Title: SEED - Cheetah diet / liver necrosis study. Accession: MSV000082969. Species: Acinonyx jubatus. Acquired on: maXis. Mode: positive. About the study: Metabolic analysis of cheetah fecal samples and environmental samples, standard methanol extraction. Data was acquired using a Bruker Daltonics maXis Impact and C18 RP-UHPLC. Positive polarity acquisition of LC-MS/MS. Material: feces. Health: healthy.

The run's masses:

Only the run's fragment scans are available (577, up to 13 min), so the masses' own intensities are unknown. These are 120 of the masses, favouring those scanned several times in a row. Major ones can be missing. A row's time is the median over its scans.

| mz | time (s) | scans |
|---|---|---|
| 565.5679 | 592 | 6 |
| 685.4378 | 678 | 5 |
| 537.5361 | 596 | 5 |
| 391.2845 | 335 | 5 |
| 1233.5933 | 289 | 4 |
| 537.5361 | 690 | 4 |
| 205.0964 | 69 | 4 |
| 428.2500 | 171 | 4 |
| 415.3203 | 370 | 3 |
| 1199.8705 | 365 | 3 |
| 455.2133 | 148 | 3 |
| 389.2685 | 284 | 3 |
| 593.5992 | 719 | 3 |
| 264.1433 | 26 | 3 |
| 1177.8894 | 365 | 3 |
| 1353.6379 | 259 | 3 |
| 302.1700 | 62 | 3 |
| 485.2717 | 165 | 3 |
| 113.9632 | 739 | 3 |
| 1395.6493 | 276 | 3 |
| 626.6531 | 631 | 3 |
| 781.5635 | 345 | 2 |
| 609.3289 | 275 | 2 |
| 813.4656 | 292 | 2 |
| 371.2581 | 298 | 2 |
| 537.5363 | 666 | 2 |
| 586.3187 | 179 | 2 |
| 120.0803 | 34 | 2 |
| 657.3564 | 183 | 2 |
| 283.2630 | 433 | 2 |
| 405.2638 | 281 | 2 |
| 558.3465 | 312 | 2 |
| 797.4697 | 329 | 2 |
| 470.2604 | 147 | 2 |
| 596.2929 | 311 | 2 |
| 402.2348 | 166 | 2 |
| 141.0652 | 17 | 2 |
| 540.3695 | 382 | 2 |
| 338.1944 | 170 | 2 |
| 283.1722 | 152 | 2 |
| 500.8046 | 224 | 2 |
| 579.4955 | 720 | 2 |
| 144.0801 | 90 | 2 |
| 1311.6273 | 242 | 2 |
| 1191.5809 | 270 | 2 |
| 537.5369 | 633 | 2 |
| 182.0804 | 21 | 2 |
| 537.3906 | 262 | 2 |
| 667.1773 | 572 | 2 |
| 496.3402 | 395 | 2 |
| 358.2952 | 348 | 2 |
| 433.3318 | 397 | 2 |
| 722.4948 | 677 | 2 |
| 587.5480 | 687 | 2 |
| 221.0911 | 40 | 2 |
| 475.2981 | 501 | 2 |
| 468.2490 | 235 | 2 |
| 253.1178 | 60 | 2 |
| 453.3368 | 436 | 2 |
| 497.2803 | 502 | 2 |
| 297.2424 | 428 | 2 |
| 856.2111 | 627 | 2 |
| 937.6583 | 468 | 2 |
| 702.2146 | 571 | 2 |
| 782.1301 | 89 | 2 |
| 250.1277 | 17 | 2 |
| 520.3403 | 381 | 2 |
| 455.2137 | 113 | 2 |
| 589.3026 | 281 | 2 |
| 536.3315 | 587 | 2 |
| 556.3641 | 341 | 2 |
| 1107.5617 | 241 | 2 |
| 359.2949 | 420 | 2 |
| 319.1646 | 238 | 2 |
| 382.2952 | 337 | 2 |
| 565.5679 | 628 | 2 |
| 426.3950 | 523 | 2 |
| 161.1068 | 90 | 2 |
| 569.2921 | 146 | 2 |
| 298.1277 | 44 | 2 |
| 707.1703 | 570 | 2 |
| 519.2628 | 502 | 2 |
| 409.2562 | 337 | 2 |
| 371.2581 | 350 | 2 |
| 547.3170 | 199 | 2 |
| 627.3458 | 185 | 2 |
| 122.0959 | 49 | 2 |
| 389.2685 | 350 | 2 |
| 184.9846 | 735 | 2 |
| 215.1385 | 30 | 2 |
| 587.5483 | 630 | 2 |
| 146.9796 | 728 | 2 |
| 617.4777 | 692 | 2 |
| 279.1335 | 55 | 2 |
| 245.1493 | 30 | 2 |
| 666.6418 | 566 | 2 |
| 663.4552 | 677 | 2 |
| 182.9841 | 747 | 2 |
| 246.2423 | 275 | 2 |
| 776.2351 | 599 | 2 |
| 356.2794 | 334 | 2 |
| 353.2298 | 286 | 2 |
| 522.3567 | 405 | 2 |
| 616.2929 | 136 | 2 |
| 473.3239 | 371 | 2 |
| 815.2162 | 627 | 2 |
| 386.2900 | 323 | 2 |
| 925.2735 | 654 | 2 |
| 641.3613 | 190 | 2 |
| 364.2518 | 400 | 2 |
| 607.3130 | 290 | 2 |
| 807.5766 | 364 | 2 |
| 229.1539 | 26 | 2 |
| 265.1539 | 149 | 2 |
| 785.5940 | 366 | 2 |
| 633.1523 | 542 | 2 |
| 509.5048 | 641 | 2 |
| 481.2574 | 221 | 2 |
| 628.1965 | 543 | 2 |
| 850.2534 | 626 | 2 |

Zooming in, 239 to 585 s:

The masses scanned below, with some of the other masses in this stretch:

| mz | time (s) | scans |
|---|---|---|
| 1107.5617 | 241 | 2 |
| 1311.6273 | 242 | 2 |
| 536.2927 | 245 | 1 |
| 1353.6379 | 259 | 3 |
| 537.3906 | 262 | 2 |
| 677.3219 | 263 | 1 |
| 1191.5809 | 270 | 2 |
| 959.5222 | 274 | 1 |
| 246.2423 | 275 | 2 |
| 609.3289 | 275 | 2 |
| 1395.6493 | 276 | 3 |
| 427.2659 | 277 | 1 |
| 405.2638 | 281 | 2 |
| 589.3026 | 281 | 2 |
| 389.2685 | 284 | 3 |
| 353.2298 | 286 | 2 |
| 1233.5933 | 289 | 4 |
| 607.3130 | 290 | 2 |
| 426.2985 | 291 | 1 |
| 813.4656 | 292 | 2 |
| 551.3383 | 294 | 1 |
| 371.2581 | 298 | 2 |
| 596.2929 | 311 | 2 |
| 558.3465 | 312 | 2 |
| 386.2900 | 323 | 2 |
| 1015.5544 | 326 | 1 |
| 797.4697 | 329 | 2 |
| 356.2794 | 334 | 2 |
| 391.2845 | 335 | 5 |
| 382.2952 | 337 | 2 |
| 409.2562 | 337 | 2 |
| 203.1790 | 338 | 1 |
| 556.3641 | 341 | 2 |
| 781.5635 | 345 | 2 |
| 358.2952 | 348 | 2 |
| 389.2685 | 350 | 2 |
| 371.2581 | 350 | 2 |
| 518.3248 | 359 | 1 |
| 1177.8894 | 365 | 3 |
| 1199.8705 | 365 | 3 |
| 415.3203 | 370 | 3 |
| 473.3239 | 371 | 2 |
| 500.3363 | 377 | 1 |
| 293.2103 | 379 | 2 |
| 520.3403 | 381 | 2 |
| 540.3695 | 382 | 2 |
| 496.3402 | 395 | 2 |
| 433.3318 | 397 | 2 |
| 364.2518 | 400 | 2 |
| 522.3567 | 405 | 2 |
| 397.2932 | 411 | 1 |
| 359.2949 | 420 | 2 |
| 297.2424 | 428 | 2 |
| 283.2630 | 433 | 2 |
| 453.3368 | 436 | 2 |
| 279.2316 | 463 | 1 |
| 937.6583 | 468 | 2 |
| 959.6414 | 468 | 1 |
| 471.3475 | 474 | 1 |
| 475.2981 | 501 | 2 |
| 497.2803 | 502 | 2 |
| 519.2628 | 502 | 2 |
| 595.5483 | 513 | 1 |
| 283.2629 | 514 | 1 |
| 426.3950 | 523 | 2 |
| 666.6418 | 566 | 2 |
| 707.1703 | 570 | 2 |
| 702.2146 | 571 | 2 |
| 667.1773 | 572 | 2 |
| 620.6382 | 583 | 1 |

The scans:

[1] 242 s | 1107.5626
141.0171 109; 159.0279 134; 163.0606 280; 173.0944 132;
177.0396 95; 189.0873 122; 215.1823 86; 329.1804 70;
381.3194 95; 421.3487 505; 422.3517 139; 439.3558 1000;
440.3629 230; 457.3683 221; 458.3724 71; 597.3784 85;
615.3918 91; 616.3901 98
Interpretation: Tentatively Soyasaponin A2, CC1(C)CC2C3=CCC4C5(C)CCC(OC6OC(C(=O)O)C(O)C(O)C6OC6OC(CO)C(O)C(O)C6O)C(C)(CO)C5CCC4(C)C3(C)CCC2(C)C(OC2OCC(O)C(OC3OC(CO)C(O)C(O)C3O)C2O)C1O or a related isomer (C53H86O24, [M+H]+).
Peak formulas, by exact mass: 141.0171: C6H5O4+; 159.0279: C6H7O5+; 163.0606: C6H11O5+; 173.0944: C12H13O+; 177.0396: C6H9O6+; 329.1804: C13H29O9+; 439.3558: C30H47O2+; 457.3683: C30H49O3+

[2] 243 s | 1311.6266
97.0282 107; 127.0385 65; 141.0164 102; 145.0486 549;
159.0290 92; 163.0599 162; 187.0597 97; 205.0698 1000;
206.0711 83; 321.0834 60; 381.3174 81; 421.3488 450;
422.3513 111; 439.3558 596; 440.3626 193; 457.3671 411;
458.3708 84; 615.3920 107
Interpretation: Ion C61H99O30+, likely [M+H]+ of C61H98O30; structure open. Class: Organooxygen compounds.
Peak formulas, by exact mass: 97.0282: C5H5O2+; 127.0385: C6H7O3+; 145.0486: C6H9O4+; 159.0290: C6H7O5+; 163.0599: C6H11O5+; 187.0597: C8H11O5+; 205.0698: C8H13O6+; 321.0834: C12H17O10+; 381.3174: C27H41O+; 439.3558: C30H47O2+; 457.3671: C30H49O3+
Possible structures for C61H98O30 [M+H]+ (probability): CC(=O)OCC1OC(OC2C(O)COC(OC3C(O)C(C)(C)CC4C5=CCC6C7(C)CCC(OC8OC(C(=O)O)C(O)C(O)C8OC8OC(CO)C(O)C(O)C8OC8OC(CO)C(O)C(O)C8O)C(C)(CO)C7CCC6(C)C5(C)CCC43C)C2O)C(O)C(O)C1O (in silico): 0.09; CC(=O)OC1C(OC2OCC(O)C(OC3OC(CO)C(O)C(O)C3O)C2O)C2(C)CCC3(C)C(=CCC4C5(C)CCC(OC6OC(C(=O)O)C(O)C(O)C6OC6OC(CO)C(O)C(O)C6OC6OC(CO)C(O)C(O)C6O)C(C)(CO)C5CCC43C)C2CC1(C)C: 0.07; other: 0.84

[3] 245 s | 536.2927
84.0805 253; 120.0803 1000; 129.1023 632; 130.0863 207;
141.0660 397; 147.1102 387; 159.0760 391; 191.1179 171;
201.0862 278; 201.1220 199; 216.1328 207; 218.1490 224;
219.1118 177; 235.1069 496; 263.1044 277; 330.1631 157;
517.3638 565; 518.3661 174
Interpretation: Low-mass fragments fit 120.0803 C8H10N+, 84.0805 C5H10N+. Possible markers: 120.0803 (phenylalanine immonium), 84.0805 (lysine or pipecolate immonium). No confident formula. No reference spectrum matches.

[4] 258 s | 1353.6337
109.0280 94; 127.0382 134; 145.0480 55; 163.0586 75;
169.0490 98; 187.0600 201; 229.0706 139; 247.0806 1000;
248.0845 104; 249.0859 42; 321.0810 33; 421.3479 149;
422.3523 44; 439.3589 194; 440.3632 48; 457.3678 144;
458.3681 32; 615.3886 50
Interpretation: Tentative composition C63H101O31+.
Peak formulas, by exact mass: 109.0280: C6H5O2+; 127.0382: C6H7O3+; 145.0480: C6H9O4+; 163.0586: C6H11O5+; 169.0490: C8H9O4+; 187.0600: C8H11O5+; 229.0706: C10H13O6+; 247.0806: C10H15O7+; 439.3589: C30H47O2+; 457.3678: C30H49O3+

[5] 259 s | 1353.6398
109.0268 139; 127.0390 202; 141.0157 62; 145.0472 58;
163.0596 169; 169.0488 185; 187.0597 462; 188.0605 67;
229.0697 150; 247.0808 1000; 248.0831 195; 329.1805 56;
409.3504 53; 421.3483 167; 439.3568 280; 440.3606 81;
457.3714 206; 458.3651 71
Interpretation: Tentative composition C63H101O31+.
Peak formulas, by exact mass: 109.0268: C6H5O2+; 127.0390: C6H7O3+; 163.0596: C6H11O5+; 169.0488: C8H9O4+; 187.0597: C8H11O5+; 229.0697: C10H13O6+; 247.0808: C10H15O7+; 329.1805: C13H29O9+; 439.3568: C30H47O2+

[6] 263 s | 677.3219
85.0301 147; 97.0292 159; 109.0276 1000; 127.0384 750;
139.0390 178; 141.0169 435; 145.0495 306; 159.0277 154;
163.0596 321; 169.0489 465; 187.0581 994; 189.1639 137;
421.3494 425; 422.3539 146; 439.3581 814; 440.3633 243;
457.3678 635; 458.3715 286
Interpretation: Low-mass fragments fit 97.0292 C5H5O2+. No confident formula. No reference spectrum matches.

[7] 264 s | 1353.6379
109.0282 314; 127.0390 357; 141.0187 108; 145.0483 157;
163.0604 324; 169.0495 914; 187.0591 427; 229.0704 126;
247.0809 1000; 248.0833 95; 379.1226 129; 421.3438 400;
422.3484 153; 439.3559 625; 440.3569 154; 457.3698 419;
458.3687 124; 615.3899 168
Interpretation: Ion C63H101O31+, likely [M+H]+ of C63H100O31; structure open. Class: Organooxygen compounds.
Peak formulas, by exact mass: 109.0282: C6H5O2+; 127.0390: C6H7O3+; 141.0187: C6H5O4+; 145.0483: C6H9O4+; 163.0604: C6H11O5+; 169.0495: C8H9O4+; 187.0591: C8H11O5+; 229.0704: C10H13O6+; 247.0809: C10H15O7+; 379.1226: C15H23O11+; 421.3438: C30H45O+; 439.3559: C30H47O2+; 457.3698: C30H49O3+
Possible structures for C63H100O31 [M+H]+ (probability): CC(=O)OCC1OC(OC2C(O)COC(OC3C(O)C(C)(C)CC4C5=CCC6C7(C)CCC(OC8OC(C(=O)O)C(O)C(O)C8OC8OC(CO)C(O)C(O)C8OC8OC(CO)C(O)C(O)C8O)C(C)(CO)C7CCC6(C)C5(C)CCC43C)C2O)C(O)C(O)C1OC(C)=O (in silico): 0.07; CC(=O)OCC1OC(OC2C(O)COC(OC3C(O)C(C)(C)CC4C5=CCC6C7(C)CCC(OC8OC(C(=O)O)C(O)C(O)C8OC8OC(CO)C(O)C(O)C8OC8OC(CO)C(O)C(O)C8O)C(C)(CO)C7CCC6(C)C5(C)CCC43C)C2O)C(O)C(OC(C)=O)C1O (in silico): 0.05; other: 0.88

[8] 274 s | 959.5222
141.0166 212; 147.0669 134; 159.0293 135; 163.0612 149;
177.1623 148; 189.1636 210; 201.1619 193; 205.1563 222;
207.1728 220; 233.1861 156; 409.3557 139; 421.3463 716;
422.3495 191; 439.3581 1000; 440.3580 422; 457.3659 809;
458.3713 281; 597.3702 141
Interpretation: Tentatively CC1OC(OC2C(OC3C(OC4CCC5(C)C(CCC6(C)C5CC=C5C7CC(C)(CO)CC(O)C7(C)CCC56C)C4(C)CO)OC(C(=O)O)C(O)C3O)OC(CO)C(O)C2O)C(O)C(O)C1O or a related isomer (C48H78O19, [M+H]+).
Peak formulas, by exact mass: 141.0166: C6H5O4+; 159.0293: C6H7O5+; 177.1623: C13H21+; 189.1636: C14H21+; 201.1619: C15H21+; 207.1728: C14H23O+; 421.3463: C30H45O+; 439.3581: C30H47O2+; 457.3659: C30H49O3+
Possible structures for C48H78O19 [M+H]+ (probability): CC1OC(OC2C(OC3C(OC4CCC5(C)C(CCC6(C)C5CC=C5C7CC(C)(CO)CC(O)C7(C)CCC56C)C4(C)CO)OC(C(=O)O)C(O)C3O)OC(CO)C(O)C2O)C(O)C(O)C1O: 0.26; soyasaponin A3, CC1OC(OC2C(OC3C(OC4CCC5(C)C(CCC6(C)C5CC=C5C7CC(C)(C)C(O)C(O)C7(C)CCC56C)C4(C)CO)OC(C(=O)O)C(O)C3O)OC(CO)C(O)C2O)C(O)C(O)C1O: 0.11; CC1OC(OC2C(OC3C(OC4CCC5(C)C(CCC6(C)C5CC=C5C7CC(C)(CO)C(C)C(O)C7(C)CCC56C)C4CO)OC(C(=O)O)C(O)C3O)OC(CO)C(O)C2O)C(O)C(O)C1O: 0.05; other: 0.58

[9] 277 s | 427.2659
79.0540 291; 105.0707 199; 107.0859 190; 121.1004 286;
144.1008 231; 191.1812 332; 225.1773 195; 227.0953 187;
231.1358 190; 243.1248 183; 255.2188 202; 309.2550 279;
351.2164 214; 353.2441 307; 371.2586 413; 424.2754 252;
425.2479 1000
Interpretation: Low-mass fragments fit 107.0859 C8H11+, 105.0707 C8H9+, 79.0540 C6H7+. No confident formula. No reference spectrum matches.

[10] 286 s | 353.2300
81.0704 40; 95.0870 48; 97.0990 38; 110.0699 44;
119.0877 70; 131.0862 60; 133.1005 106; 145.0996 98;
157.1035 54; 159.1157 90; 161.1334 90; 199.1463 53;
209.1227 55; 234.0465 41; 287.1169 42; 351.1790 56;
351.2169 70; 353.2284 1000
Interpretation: Tentative composition C18H34NaO5+. A better scan would help confirm this.
Peak formulas, by exact mass: 81.0704: C6H9+; 131.0862: C10H11+; 133.1005: C10H13+; 159.1157: C12H15+; 161.1334: C12H17+; 199.1463: C15H19+; 353.2284: C18H34NaO5+ precursor

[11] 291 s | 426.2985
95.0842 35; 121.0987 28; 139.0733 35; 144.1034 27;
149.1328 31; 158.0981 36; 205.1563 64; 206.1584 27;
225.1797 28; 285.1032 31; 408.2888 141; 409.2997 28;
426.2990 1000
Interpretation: Losses from the precursor: H2O to 408.2888. Low-mass fragments fit 149.1328 C11H17+. No confident formula. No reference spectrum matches.

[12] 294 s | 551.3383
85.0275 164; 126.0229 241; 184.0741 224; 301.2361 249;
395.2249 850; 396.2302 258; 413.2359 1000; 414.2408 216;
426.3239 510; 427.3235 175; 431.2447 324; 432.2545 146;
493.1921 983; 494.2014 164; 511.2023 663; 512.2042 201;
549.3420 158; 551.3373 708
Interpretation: Tentative composition C26H51N2O8S+.

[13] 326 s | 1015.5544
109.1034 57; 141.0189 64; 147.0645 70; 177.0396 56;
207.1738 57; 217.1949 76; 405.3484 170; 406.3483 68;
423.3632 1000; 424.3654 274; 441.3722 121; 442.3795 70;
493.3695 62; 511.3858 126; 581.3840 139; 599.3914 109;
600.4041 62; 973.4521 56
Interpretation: Ion C51H83O20+, likely [M+H]+ of C51H82O20; structure open.
Peak formulas, by exact mass: 141.0189: C6H5O4+; 147.0645: C6H11O4+; 177.0396: C6H9O6+; 207.1738: C14H23O+; 217.1949: C16H25+; 405.3484: C30H45+; 423.3632: C30H47O+; 441.3722: C30H49O2+; 511.3858: C26H55O9+; 599.3914: C36H55O7+

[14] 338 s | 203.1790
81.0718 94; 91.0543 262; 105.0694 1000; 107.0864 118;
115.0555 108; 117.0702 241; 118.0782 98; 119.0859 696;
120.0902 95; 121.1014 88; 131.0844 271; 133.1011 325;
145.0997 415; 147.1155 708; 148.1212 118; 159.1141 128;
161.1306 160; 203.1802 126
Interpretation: Composition C15H23+; not identified further. A better scan would help confirm this.
Peak formulas, by exact mass: 91.0543: C7H7+ loss of C8H16; 105.0694: C8H9+ loss of C7H14; 107.0864: C8H11+ loss of C7H12; 117.0702: C9H9+ loss of C6H14; 119.0859: C9H11+ loss of C6H12; 121.1014: C9H13+ loss of C6H10; 131.0844: C10H11+ loss of C5H12; 133.1011: C10H13+ loss of C5H10; 145.0997: C11H13+ loss of C4H10; 147.1155: C11H15+ loss of C4H8; 161.1306: C12H17+ loss of C3H6; 203.1802: C15H23+ precursor

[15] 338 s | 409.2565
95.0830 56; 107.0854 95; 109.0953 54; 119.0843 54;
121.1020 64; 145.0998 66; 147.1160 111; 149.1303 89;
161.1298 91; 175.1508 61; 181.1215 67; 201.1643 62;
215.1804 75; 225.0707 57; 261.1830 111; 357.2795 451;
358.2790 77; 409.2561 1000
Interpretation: Low-mass fragments fit 121.1020 C9H13+, 107.0854 C8H11+. No confident formula. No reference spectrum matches.

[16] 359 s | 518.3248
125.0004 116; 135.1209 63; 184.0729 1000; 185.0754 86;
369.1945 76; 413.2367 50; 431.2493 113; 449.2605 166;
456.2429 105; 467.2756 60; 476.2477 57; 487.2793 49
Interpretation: Tentatively the lipid LPC 18:3 (C26H48NO7P, [M+H]+). A better scan would help confirm this.
Peak formulas, by exact mass: 125.0004: C2H6O4P+; 184.0729: C5H15NO4P+; 487.2793: C25H44O7P+ loss of CH5N

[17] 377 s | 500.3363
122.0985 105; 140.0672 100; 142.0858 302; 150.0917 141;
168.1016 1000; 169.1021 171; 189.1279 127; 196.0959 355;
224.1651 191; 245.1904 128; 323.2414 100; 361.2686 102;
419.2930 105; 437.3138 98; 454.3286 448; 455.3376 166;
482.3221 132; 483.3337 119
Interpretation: Ion C30H46NO5+, likely [M+H]+ of C30H45NO5; structure open.
Peak formulas, by exact mass: 142.0858: C7H12NO2+; 150.0917: C9H12NO+; 168.1016: C9H14NO2+; 189.1279: C13H17O+; 196.0959: C10H14NO3+; 224.1651: C13H22NO2+; 245.1904: C17H25O+; 419.2930: C29H39O2+; 454.3286: C29H44NO3+ loss of CH2O2; 482.3221: C30H44NO4+ loss of H2O

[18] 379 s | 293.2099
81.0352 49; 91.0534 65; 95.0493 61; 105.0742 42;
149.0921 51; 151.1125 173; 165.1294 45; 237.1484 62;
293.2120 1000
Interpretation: Composition C18H29O3+; not identified further. A better scan would help confirm this.
Peak formulas, by exact mass: 91.0534: C7H7+; 95.0493: C6H7O+ loss of C12H22O2; 151.1125: C10H15O+ loss of C8H14O2; 237.1484: C14H21O3+ loss of C4H8; 293.2120: C18H29O3+ precursor
Possible structures for C18H28O3 [M+H]+ (probability): FA 18:4+1O, CCC=CCC1C(=O)C=CC1CCCCCCCC(=O)O: 0.06; 12,13(S)-EOTrE, CCC=CCC1OC1=CC=CCCCCCCCC(=O)O: 0.04; other: 0.90

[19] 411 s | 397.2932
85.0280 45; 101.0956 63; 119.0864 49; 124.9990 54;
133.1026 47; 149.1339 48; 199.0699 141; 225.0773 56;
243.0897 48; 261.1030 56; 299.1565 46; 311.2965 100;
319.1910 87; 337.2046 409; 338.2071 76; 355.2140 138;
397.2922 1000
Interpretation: Low-mass fragments fit 119.0864 C9H11+, 85.0280 C4H5O2+. No confident formula. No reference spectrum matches.

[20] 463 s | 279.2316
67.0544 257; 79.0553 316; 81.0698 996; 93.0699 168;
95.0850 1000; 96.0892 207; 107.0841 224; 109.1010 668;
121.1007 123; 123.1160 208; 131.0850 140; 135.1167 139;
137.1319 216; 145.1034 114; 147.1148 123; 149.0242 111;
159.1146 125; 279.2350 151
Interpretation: Likely the lipid FA 18:3 (C18H30O2, [M+H]+).
Peak formulas, by exact mass: 67.0544: C5H7+; 79.0553: C6H7+; 81.0698: C6H9+ loss of C12H22O2; 93.0699: C7H9+ loss of C11H22O2; 95.0850: C7H11+ loss of C11H20O2; 107.0841: C8H11+ loss of C10H20O2; 109.1010: C8H13+ loss of C10H18O2; 121.1007: C9H13+ loss of C9H18O2; 123.1160: C9H15+ loss of C9H16O2; 131.0850: C10H11+; 135.1167: C10H15+ loss of C8H16O2; 137.1319: C10H17+ loss of C8H14O2

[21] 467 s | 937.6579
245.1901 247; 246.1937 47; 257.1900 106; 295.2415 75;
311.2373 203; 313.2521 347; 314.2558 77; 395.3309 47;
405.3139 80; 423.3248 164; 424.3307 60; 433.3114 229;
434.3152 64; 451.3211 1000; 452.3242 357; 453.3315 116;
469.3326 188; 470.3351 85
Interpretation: Tentative composition C60H89O8+.
Peak formulas, by exact mass: 245.1901: C17H25O+; 257.1900: C18H25O+; 295.2415: C22H31+; 311.2373: C22H31O+; 313.2521: C22H33O+; 395.3309: C28H43O+; 405.3139: C29H41O+; 423.3248: C29H43O2+; 451.3211: C30H43O3+; 453.3315: C30H45O3+; 469.3326: C30H45O4+

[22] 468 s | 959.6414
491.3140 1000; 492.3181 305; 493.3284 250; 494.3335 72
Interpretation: Tentative composition C60H88NaO8+.

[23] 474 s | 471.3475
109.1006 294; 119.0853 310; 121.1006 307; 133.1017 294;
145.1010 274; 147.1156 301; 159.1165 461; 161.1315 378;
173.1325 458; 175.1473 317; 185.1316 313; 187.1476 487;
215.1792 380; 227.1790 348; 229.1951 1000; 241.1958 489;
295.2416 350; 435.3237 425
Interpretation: Ion C30H47O4+, likely [M+H]+ of C30H46O4; structure open.
Peak formulas, by exact mass: 109.1006: C8H13+; 119.0853: C9H11+; 121.1006: C9H13+; 133.1017: C10H13+; 145.1010: C11H13+; 147.1156: C11H15+; 159.1165: C12H15+; 161.1315: C12H17+; 173.1325: C13H17+; 175.1473: C13H19+; 185.1316: C14H17+; 187.1476: C14H19+; 215.1792: C16H23+; 227.1790: C17H23+; 229.1951: C17H25+; 241.1958: C18H25+; 295.2416: C22H31+ loss of C8H16O4; 435.3237: C30H43O2+ loss of 2 H2O

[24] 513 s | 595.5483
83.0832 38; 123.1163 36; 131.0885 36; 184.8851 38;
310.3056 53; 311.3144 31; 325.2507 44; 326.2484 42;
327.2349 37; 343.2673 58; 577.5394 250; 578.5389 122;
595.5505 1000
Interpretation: Losses from the precursor: H2O to 577.5394. Low-mass fragments fit 123.1163 C9H15+. No confident formula. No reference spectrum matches.

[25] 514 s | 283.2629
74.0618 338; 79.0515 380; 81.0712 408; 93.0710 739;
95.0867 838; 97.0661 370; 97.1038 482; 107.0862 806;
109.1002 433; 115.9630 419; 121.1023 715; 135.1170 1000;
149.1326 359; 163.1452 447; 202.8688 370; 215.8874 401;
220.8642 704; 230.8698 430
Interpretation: Composition C18H35O2+; not identified further. A better scan would help confirm this.

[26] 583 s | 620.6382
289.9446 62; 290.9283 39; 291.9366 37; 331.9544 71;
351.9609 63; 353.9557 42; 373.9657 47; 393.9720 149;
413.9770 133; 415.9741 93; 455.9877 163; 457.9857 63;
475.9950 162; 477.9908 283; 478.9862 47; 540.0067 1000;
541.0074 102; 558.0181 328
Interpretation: Likely inorganic or metal-containing ion.

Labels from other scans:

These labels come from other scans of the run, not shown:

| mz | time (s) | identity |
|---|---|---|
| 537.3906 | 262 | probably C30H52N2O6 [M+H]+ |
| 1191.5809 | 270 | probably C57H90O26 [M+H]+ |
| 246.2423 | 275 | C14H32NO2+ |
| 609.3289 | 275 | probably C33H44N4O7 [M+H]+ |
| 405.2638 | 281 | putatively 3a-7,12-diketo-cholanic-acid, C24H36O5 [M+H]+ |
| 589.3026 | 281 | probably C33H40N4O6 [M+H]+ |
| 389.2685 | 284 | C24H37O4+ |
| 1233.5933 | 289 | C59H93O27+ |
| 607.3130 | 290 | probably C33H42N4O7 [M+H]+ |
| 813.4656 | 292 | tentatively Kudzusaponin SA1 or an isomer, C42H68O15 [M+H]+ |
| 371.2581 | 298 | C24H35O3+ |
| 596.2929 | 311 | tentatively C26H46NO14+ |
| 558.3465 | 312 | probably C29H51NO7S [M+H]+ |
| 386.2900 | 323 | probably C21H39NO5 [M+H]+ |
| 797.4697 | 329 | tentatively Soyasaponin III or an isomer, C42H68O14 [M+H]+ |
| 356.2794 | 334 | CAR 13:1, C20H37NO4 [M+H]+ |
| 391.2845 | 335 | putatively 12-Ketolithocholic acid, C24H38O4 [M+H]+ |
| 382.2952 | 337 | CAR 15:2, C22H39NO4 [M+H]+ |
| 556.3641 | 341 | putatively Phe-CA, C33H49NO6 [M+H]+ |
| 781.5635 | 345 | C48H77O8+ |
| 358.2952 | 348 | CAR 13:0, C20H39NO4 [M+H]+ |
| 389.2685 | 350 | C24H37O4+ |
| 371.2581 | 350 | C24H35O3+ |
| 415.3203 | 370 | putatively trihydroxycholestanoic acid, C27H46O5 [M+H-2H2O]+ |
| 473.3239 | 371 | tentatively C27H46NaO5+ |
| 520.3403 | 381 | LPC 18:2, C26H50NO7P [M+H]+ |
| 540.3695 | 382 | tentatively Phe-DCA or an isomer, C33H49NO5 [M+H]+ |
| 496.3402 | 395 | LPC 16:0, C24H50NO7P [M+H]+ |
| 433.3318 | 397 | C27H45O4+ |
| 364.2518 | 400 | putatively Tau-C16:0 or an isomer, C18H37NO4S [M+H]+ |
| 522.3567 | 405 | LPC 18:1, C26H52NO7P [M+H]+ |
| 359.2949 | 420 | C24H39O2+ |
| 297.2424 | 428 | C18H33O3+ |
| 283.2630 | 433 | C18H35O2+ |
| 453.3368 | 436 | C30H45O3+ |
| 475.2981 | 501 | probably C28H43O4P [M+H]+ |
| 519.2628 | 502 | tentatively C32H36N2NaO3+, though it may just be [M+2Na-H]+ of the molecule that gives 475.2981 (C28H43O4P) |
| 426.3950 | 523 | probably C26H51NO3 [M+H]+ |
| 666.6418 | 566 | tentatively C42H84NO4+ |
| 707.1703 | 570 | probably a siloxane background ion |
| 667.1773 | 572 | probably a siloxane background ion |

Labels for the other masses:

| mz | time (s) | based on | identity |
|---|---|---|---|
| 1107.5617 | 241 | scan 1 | tentatively Soyasaponin A2 or an isomer, C53H86O24 [M+H]+ |
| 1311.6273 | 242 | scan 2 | probably C61H98O30 [M+H]+ |
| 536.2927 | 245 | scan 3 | unknown |
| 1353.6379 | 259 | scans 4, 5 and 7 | probably C63H100O31 [M+H]+ |
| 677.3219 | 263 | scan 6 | unknown |
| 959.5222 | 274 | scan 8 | tentatively CC1OC(OC2C(OC3C(OC4CCC5(C)C(CCC6(C)C5CC=C5C7CC(C)(CO)CC(O)C7(C)CCC56C)C4(C)CO)OC(C(=O)O)C(O)C3O)OC(CO)C(O)C2O)C(O)C(O)C1O or an isomer, C48H78O19 [M+H]+ |
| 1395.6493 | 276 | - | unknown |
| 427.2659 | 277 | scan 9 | unknown |
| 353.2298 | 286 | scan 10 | tentatively C18H34NaO5+ |
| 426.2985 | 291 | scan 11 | unknown |
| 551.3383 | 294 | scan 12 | tentatively C26H51N2O8S+ |
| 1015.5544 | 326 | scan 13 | probably C51H82O20 [M+H]+ |
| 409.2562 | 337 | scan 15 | unknown |
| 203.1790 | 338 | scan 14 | probably C15H23+ |
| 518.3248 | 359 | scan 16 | tentatively LPC 18:3, C26H48NO7P [M+H]+ |
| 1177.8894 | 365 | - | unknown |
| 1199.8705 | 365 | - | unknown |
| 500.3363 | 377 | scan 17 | probably C30H45NO5 [M+H]+ |
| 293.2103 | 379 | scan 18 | probably C18H29O3+ |
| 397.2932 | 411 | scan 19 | unknown |
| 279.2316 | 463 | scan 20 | likely FA 18:3, C18H30O2 [M+H]+ |
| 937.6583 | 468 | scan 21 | tentatively C60H89O8+ |
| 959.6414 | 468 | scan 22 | tentatively C60H88NaO8+ |
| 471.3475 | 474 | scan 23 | probably C30H46O4 [M+H]+ |
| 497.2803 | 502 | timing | probably [M+Na]+ of the molecule that gives 475.2981 (C28H43O4P) |
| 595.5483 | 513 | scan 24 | unknown |
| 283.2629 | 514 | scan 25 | probably C18H35O2+ |
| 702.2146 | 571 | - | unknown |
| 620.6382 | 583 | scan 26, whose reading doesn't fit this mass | unknown |

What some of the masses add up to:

- At 501 s, 2 masses probably come from one molecule, C28H43O4P: 475.2981 [M+H]+ and 497.2803 [M+Na]+.